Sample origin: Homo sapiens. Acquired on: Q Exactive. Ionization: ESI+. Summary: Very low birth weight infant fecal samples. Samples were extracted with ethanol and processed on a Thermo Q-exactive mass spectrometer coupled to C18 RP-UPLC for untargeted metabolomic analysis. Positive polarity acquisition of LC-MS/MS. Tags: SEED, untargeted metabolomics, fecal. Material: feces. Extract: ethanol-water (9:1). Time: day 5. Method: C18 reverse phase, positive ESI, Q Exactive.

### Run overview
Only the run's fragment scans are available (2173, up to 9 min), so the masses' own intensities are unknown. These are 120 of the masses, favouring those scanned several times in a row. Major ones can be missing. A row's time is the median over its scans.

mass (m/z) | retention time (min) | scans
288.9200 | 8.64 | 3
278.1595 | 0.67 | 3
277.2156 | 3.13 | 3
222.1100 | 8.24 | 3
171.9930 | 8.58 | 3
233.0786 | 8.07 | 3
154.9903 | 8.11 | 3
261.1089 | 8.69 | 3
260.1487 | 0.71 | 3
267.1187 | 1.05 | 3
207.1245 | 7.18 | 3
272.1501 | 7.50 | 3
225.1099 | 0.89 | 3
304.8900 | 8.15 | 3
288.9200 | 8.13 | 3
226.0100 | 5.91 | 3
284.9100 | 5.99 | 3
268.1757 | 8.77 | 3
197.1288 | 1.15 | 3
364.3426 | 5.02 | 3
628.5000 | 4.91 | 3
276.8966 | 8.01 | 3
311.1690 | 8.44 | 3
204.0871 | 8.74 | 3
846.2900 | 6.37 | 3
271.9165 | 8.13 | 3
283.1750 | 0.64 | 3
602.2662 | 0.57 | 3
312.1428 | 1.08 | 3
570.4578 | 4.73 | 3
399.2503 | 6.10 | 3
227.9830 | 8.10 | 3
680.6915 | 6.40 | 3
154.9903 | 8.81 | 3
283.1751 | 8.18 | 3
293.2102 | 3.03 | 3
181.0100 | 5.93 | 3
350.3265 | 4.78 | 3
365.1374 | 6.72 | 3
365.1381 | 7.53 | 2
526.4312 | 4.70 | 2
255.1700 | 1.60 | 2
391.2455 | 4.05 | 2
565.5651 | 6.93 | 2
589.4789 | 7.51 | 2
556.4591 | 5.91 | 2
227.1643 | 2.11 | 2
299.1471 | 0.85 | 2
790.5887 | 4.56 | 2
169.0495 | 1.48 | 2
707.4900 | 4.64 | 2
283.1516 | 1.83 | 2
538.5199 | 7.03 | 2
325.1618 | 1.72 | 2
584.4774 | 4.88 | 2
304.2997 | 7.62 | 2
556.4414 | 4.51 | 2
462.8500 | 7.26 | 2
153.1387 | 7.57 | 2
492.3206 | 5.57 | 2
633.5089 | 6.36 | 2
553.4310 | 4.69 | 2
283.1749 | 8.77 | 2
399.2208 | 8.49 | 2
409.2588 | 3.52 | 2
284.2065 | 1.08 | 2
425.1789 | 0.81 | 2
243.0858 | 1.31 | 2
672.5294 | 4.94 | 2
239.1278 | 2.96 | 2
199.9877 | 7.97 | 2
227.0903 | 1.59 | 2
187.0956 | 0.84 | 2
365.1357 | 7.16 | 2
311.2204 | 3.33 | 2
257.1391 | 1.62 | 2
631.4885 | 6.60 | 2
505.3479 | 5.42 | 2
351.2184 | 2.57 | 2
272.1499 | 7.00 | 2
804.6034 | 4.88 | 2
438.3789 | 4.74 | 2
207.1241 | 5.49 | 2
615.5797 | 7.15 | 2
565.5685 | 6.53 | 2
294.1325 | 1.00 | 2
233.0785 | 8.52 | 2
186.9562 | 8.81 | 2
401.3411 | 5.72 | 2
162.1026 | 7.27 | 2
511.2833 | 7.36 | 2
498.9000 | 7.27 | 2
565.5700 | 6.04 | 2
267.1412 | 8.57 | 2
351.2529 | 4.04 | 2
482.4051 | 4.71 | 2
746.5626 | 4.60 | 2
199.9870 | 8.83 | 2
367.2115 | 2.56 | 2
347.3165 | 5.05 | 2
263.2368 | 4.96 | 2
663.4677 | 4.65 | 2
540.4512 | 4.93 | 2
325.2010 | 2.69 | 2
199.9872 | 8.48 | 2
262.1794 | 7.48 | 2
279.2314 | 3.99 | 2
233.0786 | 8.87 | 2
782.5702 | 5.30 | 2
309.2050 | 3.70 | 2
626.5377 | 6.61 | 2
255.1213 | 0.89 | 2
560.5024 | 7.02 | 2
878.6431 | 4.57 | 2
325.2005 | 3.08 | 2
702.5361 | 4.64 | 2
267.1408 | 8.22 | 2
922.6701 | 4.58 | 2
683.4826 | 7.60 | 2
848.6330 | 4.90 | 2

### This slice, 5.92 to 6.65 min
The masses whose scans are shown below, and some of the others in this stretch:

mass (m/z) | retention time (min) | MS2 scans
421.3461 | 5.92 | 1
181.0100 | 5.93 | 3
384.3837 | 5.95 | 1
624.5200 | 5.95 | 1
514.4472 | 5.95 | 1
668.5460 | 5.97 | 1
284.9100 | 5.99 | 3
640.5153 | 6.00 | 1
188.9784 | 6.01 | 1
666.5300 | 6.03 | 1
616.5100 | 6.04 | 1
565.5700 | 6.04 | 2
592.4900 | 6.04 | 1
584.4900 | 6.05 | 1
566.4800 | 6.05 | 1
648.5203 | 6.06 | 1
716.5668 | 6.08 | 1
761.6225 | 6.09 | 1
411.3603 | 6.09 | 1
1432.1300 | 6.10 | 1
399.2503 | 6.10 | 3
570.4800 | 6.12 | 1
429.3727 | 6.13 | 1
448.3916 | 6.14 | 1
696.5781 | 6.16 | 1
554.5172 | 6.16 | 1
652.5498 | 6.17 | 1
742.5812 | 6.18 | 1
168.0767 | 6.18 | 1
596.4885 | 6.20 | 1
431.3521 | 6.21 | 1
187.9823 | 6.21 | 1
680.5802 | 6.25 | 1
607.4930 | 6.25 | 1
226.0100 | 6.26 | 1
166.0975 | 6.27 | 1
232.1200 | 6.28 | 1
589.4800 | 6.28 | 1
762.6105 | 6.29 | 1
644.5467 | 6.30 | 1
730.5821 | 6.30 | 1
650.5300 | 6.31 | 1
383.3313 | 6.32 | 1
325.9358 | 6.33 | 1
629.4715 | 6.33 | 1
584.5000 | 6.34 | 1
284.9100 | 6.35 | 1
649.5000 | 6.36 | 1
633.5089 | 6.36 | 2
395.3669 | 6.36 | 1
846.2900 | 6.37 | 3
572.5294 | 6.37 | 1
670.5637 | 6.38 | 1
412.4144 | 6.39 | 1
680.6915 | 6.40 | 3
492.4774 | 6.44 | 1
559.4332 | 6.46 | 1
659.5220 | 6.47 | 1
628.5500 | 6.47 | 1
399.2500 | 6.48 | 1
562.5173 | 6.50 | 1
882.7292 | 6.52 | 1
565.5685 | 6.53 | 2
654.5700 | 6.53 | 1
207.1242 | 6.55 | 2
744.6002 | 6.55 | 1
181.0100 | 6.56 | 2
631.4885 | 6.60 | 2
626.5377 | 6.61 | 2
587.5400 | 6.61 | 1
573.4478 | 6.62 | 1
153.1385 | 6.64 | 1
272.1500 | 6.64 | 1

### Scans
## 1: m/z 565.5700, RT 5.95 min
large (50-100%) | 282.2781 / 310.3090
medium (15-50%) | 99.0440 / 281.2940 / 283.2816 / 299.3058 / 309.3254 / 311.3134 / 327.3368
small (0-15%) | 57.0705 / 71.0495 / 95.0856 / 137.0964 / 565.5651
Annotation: Likely N-[2-(hexadecanoylamino)ethyl]octadecanamide, CCCCCCCCCCCCCCCCCC(=O)NCCNC(=O)CCCCCCCCCCCCCCC or a close isomer (C36H72N2O2, [M+H]+). (p = 0.73). Class: Fatty Acyls.
Assigned peaks:
71.0495 C4H7O+
95.0856 C7H11+
99.0440 C5H7O2+
137.0964 C9H13O+
281.2940 C18H37N2+
282.2781 C18H36NO+
299.3058 C18H39N2O+
309.3254 C20H41N2+
310.3090 C20H40NO+
327.3368 C20H43N2O+
565.5651 precursor

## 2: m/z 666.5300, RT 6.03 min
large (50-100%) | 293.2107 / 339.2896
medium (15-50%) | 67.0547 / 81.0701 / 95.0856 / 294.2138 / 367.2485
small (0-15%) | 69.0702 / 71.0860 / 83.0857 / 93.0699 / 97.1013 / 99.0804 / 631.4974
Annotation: Ion formula probably C39H72NO7+. (p = 0.71).
Assigned peaks:
67.0547 C5H7+
69.0702 C5H9+
71.0860 C5H11+
81.0701 C6H9+
83.0857 C6H11+
93.0699 C7H9+
95.0856 C7H11+
97.1013 C7H13+
99.0804 C6H11O+
293.2107 C18H29O3+
339.2896 C21H39O3+
367.2485 C21H35O5+
631.4974 C39H67O6+

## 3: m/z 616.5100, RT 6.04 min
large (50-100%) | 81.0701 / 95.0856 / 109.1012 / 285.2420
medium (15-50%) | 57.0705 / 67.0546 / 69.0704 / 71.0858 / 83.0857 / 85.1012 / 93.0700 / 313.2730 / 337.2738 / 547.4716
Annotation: Tentative formulas, best first: C35H70NO7+, score 0.31. Low-mass fragments fit 109.1012 C8H13+, 95.0856 C7H11+, 93.0700 C7H9+, 85.1012 C6H13+, 83.0857 C6H11+, 81.0701 C6H9+, 71.0858 C5H11+, 69.0704 C5H9+, 67.0546 C5H7+, 57.0705 C4H9+.

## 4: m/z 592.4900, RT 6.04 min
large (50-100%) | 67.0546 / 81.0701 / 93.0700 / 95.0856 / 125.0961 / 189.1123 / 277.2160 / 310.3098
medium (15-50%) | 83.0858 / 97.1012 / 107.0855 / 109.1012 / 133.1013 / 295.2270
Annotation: Ion formula probably C36H66NO5+. (p = 0.55).
Assigned peaks:
67.0546 C5H7+
81.0701 C6H9+
83.0858 C6H11+
93.0700 C7H9+
95.0856 C7H11+
97.1012 C7H13+
107.0855 C8H11+
109.1012 C8H13+
125.0961 C8H13O+
133.1013 C10H13+
189.1123 C9H17O4+
277.2160 C18H29O2+
295.2270 C18H31O3+
310.3098 C20H40NO+

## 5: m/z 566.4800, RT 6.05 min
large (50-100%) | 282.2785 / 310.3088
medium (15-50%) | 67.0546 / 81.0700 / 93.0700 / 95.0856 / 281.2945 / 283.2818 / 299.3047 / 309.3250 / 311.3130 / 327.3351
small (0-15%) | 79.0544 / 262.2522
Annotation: Low-mass fragments fit 95.0856 C7H11+, 93.0700 C7H9+, 81.0700 C6H9+, 79.0544 C6H7+, 67.0546 C5H7+.

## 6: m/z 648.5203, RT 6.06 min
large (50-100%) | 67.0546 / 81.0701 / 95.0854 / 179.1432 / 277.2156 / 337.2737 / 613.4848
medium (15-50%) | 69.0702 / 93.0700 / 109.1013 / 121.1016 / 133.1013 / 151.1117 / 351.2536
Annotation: Ion formula probably C39H70NO6+.
Assigned peaks:
67.0546 C5H7+
69.0702 C5H9+
81.0701 C6H9+
93.0700 C7H9+
95.0854 C7H11+
109.1013 C8H13+
121.1016 C9H13+
133.1013 C10H13+
151.1117 C10H15O+
179.1432 C12H19O+
277.2156 C18H29O2+
337.2737 C21H37O3+
351.2536 C21H35O4+
613.4848 C39H65O5+

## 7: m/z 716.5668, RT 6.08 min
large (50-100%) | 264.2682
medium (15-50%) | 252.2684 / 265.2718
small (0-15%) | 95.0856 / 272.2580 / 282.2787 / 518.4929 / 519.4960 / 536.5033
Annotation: Likely the lipid HexCer 34:1;O3 (C40H77NO9, [M+H]+). (p = 0.73).
Assigned peaks:
252.2684 C17H34N+
264.2682 C18H34N+
282.2787 C18H36NO+
518.4929 C34H64NO2+
536.5033 C34H66NO3+

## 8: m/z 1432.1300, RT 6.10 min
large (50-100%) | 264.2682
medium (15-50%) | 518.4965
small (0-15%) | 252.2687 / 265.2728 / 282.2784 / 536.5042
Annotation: Elutes with scan 7, and the two masses fit one molecule, C40H77NO9, as [M+H]+ there and [2M+H]+ here. That would make the ion C80H155N2O18+.
Assigned peaks:
252.2687 C17H34N+
264.2682 C18H34N+
518.4965 C34H64NO2+

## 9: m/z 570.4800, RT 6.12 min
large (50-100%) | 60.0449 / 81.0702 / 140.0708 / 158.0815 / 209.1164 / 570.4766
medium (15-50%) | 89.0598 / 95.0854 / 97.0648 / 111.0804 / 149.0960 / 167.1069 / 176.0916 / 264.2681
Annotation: Low-mass fragments fit 95.0854 C7H11+, 89.0598 C4H9O2+, 81.0702 C6H9+, 60.0449 C2H6NO+. Often a marker: 89.0598 (polyethylene glycol unit); isomers are possible.

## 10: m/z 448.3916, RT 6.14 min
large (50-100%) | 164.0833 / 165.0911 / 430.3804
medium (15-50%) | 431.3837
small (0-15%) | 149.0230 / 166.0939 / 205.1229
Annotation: Tentative formulas, best first: C27H50N3O2+, score 0.53. Top candidate: [M+H]+ of C27H49N3O2. If C27H50N3O2+: assigned product ions: 430.3804 C27H48N3O+, 205.1229 C13H17O2+, 165.0911 C10H13O2+. Precursor loses H2O to 430.3804.

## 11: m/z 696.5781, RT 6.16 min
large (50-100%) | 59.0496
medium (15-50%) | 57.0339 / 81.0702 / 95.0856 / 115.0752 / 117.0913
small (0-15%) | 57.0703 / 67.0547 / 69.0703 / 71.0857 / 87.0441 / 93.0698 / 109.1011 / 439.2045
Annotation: Tentative formulas, best first: C41H78NO7+, score 0.48. Low-mass fragments fit 109.1011 C8H13+, 95.0856 C7H11+, 93.0698 C7H9+, 87.0441 C4H7O2+, 81.0702 C6H9+, 71.0857 C5H11+, 69.0703 C5H9+, 67.0547 C5H7+, 59.0496 C3H7O+, 57.0703 C4H9+, 57.0339 C3H5O+.

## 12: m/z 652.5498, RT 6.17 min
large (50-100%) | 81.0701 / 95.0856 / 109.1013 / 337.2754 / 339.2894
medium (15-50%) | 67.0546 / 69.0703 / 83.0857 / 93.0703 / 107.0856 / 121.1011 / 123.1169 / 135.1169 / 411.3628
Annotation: Ion formula probably C39H74NO6+.
Assigned peaks:
67.0546 C5H7+
69.0703 C5H9+
81.0701 C6H9+
83.0857 C6H11+
93.0703 C7H9+
95.0856 C7H11+
107.0856 C8H11+
109.1013 C8H13+
121.1011 C9H13+
123.1169 C9H15+
135.1169 C10H15+
337.2754 C21H37O3+
339.2894 C21H39O3+

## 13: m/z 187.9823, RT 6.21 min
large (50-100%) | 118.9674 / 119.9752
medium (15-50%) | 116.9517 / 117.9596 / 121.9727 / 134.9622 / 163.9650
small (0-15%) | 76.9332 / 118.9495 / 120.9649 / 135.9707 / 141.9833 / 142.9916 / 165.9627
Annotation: Likely inorganic or metal-containing ion. (p = 0.80)

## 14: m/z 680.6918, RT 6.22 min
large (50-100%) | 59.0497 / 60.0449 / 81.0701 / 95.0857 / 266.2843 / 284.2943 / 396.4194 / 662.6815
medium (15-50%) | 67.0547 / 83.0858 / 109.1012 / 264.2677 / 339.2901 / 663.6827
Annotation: Tentatively the lipid Cer 44:0;O2 (C44H89NO3, [M+H]+). (p = 0.57).
Assigned peaks:
59.0497 C3H7O+
60.0449 C2H6NO+
67.0547 C5H7+
81.0701 C6H9+
83.0858 C6H11+
95.0857 C7H11+
109.1012 C8H13+
264.2677 C18H34N+
266.2843 C18H36N+
284.2943 C18H38NO+
339.2901 C21H39O3+
396.4194 C26H54NO+
662.6815 C44H88NO2+

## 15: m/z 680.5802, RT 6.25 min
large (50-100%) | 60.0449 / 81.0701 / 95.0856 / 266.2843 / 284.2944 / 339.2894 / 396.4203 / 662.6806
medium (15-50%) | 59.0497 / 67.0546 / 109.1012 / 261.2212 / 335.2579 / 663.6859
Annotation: Ion formula probably C39H79NNaO6+. This ion alone may not settle the call. (p = 0.65).
Assigned peaks:
59.0497 C3H7O+
60.0449 C2H6NO+
67.0546 C5H7+
81.0701 C6H9+
95.0856 C7H11+
109.1012 C8H13+
261.2212 C18H29O+
266.2843 C18H36N+
284.2944 C18H38NO+
396.4203 C26H54NO+

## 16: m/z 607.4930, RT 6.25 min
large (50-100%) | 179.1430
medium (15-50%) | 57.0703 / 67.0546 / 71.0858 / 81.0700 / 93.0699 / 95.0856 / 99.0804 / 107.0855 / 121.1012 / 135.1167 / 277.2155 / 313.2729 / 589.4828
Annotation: Ion formula probably C37H67O6+.
Assigned peaks:
57.0703 C4H9+
67.0546 C5H7+
71.0858 C5H11+
81.0700 C6H9+
93.0699 C7H9+
95.0856 C7H11+
99.0804 C6H11O+
107.0855 C8H11+
121.1012 C9H13+
135.1167 C10H15+
179.1430 C12H19O+
277.2155 C18H29O2+
313.2729 C19H37O3+
589.4828 C37H65O5+

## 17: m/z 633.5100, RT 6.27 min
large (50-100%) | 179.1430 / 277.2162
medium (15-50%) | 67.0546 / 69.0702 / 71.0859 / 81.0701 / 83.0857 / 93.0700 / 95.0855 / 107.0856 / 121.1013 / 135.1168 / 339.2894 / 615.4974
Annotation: Ion formula probably C39H69O6+.
Assigned peaks:
67.0546 C5H7+
69.0702 C5H9+
71.0859 C5H11+
81.0701 C6H9+
83.0857 C6H11+
93.0700 C7H9+
95.0855 C7H11+
107.0856 C8H11+
121.1013 C9H13+
135.1168 C10H15+
179.1430 C12H19O+
277.2162 C18H29O2+
339.2894 C21H39O3+
615.4974 C39H67O5+

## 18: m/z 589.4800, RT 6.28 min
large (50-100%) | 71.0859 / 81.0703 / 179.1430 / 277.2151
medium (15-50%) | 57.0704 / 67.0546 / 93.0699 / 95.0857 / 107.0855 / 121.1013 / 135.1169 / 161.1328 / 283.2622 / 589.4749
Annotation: Tentative formulas, best first: C37H65O5+, score 0.42. Low-mass fragments fit 161.1328 C12H17+, 135.1169 C10H15+, 121.1013 C9H13+, 107.0855 C8H11+, 95.0857 C7H11+, 93.0699 C7H9+, 81.0703 C6H9+, 71.0859 C5H11+, 67.0546 C5H7+, 57.0704 C4H9+.

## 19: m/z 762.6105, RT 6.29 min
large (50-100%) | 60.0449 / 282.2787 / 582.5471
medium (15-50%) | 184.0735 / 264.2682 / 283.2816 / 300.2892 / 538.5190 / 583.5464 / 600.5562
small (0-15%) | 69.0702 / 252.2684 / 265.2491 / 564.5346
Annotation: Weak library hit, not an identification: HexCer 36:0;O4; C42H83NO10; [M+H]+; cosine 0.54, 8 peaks. Precursor loses C6H10O5 to 600.5562, C6H12O6 to 582.5471. Low-mass fragments fit 69.0702 C5H9+, 60.0449 C2H6NO+.

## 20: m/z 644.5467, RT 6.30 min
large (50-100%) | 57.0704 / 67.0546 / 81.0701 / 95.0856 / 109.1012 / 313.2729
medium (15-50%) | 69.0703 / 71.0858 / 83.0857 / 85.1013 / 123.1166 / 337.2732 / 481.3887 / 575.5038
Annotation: Ion formula probably C37H74NO7+.
Assigned peaks:
57.0704 C4H9+
67.0546 C5H7+
69.0703 C5H9+
71.0858 C5H11+
81.0701 C6H9+
83.0857 C6H11+
85.1013 C6H13+
95.0856 C7H11+
109.1012 C8H13+
123.1166 C9H15+
313.2729 C19H37O3+
337.2732 C21H37O3+

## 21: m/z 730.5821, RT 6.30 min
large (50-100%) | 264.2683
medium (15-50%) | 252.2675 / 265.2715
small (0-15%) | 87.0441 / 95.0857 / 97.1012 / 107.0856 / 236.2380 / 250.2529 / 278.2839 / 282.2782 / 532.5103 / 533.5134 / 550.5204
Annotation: Tentative formulas, best first: C41H80NO9+, score 0.56. Top candidate: [M+H]+ of C41H79NO9. If C41H80NO9+: assigned product ions: 550.5204 C35H68NO3+, 532.5103 C35H66NO2+, 282.2782 C18H36NO+, 278.2839 C19H36N+, 264.2683 C18H34N+, 252.2675 C17H34N+, 250.2529 C17H32N+, 236.2380 C16H30N+, 97.1012 C7H13+, 95.0857 C7H11+, 87.0441 C4H7O2+.

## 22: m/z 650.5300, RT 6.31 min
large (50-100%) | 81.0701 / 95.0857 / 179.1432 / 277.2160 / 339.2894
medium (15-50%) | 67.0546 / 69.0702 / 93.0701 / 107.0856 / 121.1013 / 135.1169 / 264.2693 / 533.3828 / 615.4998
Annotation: Ion formula C39H72NO6+; adduct and structure open. (p = 1.00). Class: Glycerolipids.
Assigned peaks:
67.0546 C5H7+
69.0702 C5H9+
81.0701 C6H9+
93.0701 C7H9+
95.0857 C7H11+
107.0856 C8H11+
121.1013 C9H13+
135.1169 C10H15+
179.1432 C12H19O+
264.2693 C18H34N+
277.2160 C18H29O2+
339.2894 C21H39O3+
615.4998 C39H67O5+

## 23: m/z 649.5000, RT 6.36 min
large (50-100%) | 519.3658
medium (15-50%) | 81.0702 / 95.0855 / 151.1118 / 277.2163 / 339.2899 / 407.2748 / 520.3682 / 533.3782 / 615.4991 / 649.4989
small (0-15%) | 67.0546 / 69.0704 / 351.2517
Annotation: Tentative formulas, best first: C37H70NaO7+, score 0.24. Low-mass fragments fit 95.0855 C7H11+, 81.0702 C6H9+, 69.0704 C5H9+, 67.0546 C5H7+.

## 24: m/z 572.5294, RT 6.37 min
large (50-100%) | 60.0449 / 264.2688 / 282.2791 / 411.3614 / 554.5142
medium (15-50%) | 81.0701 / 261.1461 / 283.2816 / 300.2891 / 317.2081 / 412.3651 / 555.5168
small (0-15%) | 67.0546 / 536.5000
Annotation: C34H70NO5+; most likely C34H69NO5 as [M+H]+. No structure assigned. (p = 0.95). Class: Sphingolipids.
Assigned peaks:
60.0449 C2H6NO+
67.0546 C5H7+
81.0701 C6H9+
264.2688 C18H34N+
282.2791 C18H36NO+
300.2891 C18H38NO2+
554.5142 C34H68NO4+

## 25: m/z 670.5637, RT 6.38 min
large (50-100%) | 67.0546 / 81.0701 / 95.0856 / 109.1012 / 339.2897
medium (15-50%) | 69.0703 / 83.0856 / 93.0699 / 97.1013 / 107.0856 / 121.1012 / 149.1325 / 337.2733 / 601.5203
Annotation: Ion formula probably C39H76NO7+.
Assigned peaks:
67.0546 C5H7+
69.0703 C5H9+
81.0701 C6H9+
83.0856 C6H11+
93.0699 C7H9+
95.0856 C7H11+
97.1013 C7H13+
107.0856 C8H11+
109.1012 C8H13+
121.1012 C9H13+
149.1325 C11H17+
337.2733 C21H37O3+
339.2897 C21H39O3+

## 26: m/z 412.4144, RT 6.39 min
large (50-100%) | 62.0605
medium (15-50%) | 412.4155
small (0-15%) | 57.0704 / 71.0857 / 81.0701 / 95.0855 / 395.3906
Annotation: Level 3: NAE 24:0 | C26H53NO2 | [M+H]+.
Assigned peaks:
57.0704 C4H9+
62.0605 C2H8NO+
71.0857 C5H11+
81.0701 C6H9+
95.0855 C7H11+
395.3906 C26H51O2+
412.4155 precursor

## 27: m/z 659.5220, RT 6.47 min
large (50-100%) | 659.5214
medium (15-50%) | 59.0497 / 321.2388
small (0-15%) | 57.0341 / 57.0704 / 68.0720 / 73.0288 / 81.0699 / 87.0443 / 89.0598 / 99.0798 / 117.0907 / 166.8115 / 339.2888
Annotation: Ion formula probably C39H72NaO6+.
Assigned peaks:
57.0341 C3H5O+
57.0704 C4H9+
59.0497 C3H7O+
73.0288 C3H5O2+
81.0699 C6H9+
87.0443 C4H7O2+
99.0798 C6H11O+
117.0907 C6H13O2+
321.2388 C18H34NaO3+
659.5214 precursor

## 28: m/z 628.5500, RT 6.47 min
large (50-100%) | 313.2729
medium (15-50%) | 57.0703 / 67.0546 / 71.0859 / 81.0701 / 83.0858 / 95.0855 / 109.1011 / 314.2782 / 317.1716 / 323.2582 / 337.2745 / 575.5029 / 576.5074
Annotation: Ion formula probably C37H74NO6+. (p = 0.86).
Assigned peaks:
57.0703 C4H9+
67.0546 C5H7+
71.0859 C5H11+
81.0701 C6H9+
83.0858 C6H11+
95.0855 C7H11+
109.1011 C8H13+
313.2729 C19H37O3+
323.2582 C20H35O3+
337.2745 C21H37O3+
575.5029 C37H67O4+

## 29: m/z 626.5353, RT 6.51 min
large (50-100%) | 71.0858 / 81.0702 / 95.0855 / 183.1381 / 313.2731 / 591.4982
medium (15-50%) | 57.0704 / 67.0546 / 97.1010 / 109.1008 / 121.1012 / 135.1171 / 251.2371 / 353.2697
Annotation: C37H72NO6+; most likely C37H68O6 as [M+NH4]+. No structure assigned. (p = 0.98). Class: Glycerolipids.
Assigned peaks:
57.0704 C4H9+
67.0546 C5H7+
71.0858 C5H11+
81.0702 C6H9+
95.0855 C7H11+
97.1010 C7H13+
109.1008 C8H13+
121.1012 C9H13+
135.1171 C10H15+
183.1381 C11H19O2+
251.2371 C17H31O+
313.2731 C19H37O3+
353.2697 C21H37O4+
591.4982 C37H67O5+

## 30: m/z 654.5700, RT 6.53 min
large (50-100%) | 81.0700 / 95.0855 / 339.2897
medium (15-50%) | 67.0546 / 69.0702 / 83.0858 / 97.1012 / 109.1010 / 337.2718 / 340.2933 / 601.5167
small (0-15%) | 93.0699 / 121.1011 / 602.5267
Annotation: Ion formula probably C39H76NO6+.
Assigned peaks:
67.0546 C5H7+
69.0702 C5H9+
81.0700 C6H9+
83.0858 C6H11+
93.0699 C7H9+
95.0855 C7H11+
97.1012 C7H13+
109.1010 C8H13+
121.1011 C9H13+
337.2718 C21H37O3+
339.2897 C21H39O3+
601.5167 C39H69O4+
602.5267 C39H70O4+•

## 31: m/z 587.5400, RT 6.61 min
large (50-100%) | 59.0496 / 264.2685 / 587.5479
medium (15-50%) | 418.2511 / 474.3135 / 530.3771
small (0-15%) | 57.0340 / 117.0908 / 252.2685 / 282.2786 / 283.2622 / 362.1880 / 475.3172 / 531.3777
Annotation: Low-mass fragments fit 59.0496 C3H7O+, 57.0340 C3H5O+.

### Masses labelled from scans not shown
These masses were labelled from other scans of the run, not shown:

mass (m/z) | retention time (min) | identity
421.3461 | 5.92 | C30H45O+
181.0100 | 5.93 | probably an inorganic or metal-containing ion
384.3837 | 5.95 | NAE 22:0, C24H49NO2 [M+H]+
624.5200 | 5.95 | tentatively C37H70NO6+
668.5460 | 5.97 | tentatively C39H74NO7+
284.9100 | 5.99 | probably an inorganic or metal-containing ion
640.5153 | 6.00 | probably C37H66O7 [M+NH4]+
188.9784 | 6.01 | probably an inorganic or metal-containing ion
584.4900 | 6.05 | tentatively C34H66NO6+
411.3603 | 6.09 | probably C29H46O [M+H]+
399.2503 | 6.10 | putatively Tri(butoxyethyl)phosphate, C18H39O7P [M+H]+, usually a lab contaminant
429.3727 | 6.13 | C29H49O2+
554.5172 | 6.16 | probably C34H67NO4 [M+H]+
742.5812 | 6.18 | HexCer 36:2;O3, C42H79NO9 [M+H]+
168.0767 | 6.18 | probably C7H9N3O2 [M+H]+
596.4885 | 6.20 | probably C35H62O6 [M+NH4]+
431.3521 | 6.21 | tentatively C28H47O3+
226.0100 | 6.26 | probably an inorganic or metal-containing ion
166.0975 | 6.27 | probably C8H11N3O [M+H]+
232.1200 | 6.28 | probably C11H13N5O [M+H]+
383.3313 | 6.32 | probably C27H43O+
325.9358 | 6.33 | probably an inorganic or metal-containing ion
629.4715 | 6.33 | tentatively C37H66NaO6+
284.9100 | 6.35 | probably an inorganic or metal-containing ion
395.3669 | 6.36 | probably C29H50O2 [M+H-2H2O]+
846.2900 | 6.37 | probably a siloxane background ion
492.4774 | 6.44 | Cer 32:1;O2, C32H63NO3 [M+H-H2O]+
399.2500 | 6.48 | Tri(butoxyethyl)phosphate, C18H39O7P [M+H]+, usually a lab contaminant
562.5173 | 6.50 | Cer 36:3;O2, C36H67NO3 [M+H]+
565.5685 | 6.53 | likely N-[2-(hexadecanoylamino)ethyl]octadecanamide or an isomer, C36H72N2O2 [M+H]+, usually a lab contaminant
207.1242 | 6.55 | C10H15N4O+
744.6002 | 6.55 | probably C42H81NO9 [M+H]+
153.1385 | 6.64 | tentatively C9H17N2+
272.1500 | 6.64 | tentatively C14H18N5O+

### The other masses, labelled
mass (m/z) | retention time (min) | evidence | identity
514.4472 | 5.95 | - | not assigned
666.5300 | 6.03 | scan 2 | tentatively C39H72NO7+
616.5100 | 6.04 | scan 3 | not assigned
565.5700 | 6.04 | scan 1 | likely N-[2-(hexadecanoylamino)ethyl]octadecanamide or an isomer, C36H72N2O2 [M+H]+, usually a lab contaminant
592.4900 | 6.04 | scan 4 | tentatively C36H66NO5+
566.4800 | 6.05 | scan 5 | not assigned
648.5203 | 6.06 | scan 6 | tentatively C39H70NO6+
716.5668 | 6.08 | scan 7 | likely HexCer 34:1;O3, C40H77NO9 [M+H]+
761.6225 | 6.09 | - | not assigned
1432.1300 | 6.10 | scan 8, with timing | probably [2M+H]+ of the molecule that gives 716.5668 (likely HexCer 34:1;O3)
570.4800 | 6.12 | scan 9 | not assigned
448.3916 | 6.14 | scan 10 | not assigned
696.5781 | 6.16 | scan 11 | not assigned
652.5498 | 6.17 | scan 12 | tentatively C39H74NO6+
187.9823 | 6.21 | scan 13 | probably an inorganic or metal-containing ion
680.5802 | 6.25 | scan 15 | tentatively C39H79NNaO6+
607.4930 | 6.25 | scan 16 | tentatively C37H67O6+
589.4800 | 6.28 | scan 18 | not assigned
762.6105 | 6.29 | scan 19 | not assigned
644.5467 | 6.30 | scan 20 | tentatively C37H74NO7+
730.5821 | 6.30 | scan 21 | not assigned
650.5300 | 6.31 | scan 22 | C39H72NO6+
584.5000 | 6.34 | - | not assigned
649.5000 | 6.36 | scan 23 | not assigned
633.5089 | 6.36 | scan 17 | tentatively C39H69O6+
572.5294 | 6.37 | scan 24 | probably C34H69NO5 [M+H]+
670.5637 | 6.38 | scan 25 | tentatively C39H76NO7+
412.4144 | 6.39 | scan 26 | NAE 24:0, C26H53NO2 [M+H]+
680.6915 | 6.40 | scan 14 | tentatively Cer 44:0;O2, C44H89NO3 [M+H]+
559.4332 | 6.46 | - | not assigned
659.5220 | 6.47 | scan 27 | tentatively C39H72NaO6+
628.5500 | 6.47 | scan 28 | tentatively C37H74NO6+
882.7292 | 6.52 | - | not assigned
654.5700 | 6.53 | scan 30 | tentatively C39H76NO6+
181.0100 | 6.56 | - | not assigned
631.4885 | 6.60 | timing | probably [M+Na]+ of the molecule that gives 626.5377 (C37H68O6)
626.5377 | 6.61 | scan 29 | probably C37H68O6 [M+NH4]+
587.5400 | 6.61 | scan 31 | not assigned
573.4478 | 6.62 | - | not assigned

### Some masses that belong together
- At 6.08 min, 2 masses probably come from one molecule, likely HexCer 34:1;O3 (C40H77NO9): 716.5668 [M+H]+ and 1432.1300 [2M+H]+.
- At 6.61 min, 2 masses probably come from one molecule, C37H68O6: 626.5377 [M+NH4]+ and 631.4885 [M+Na]+.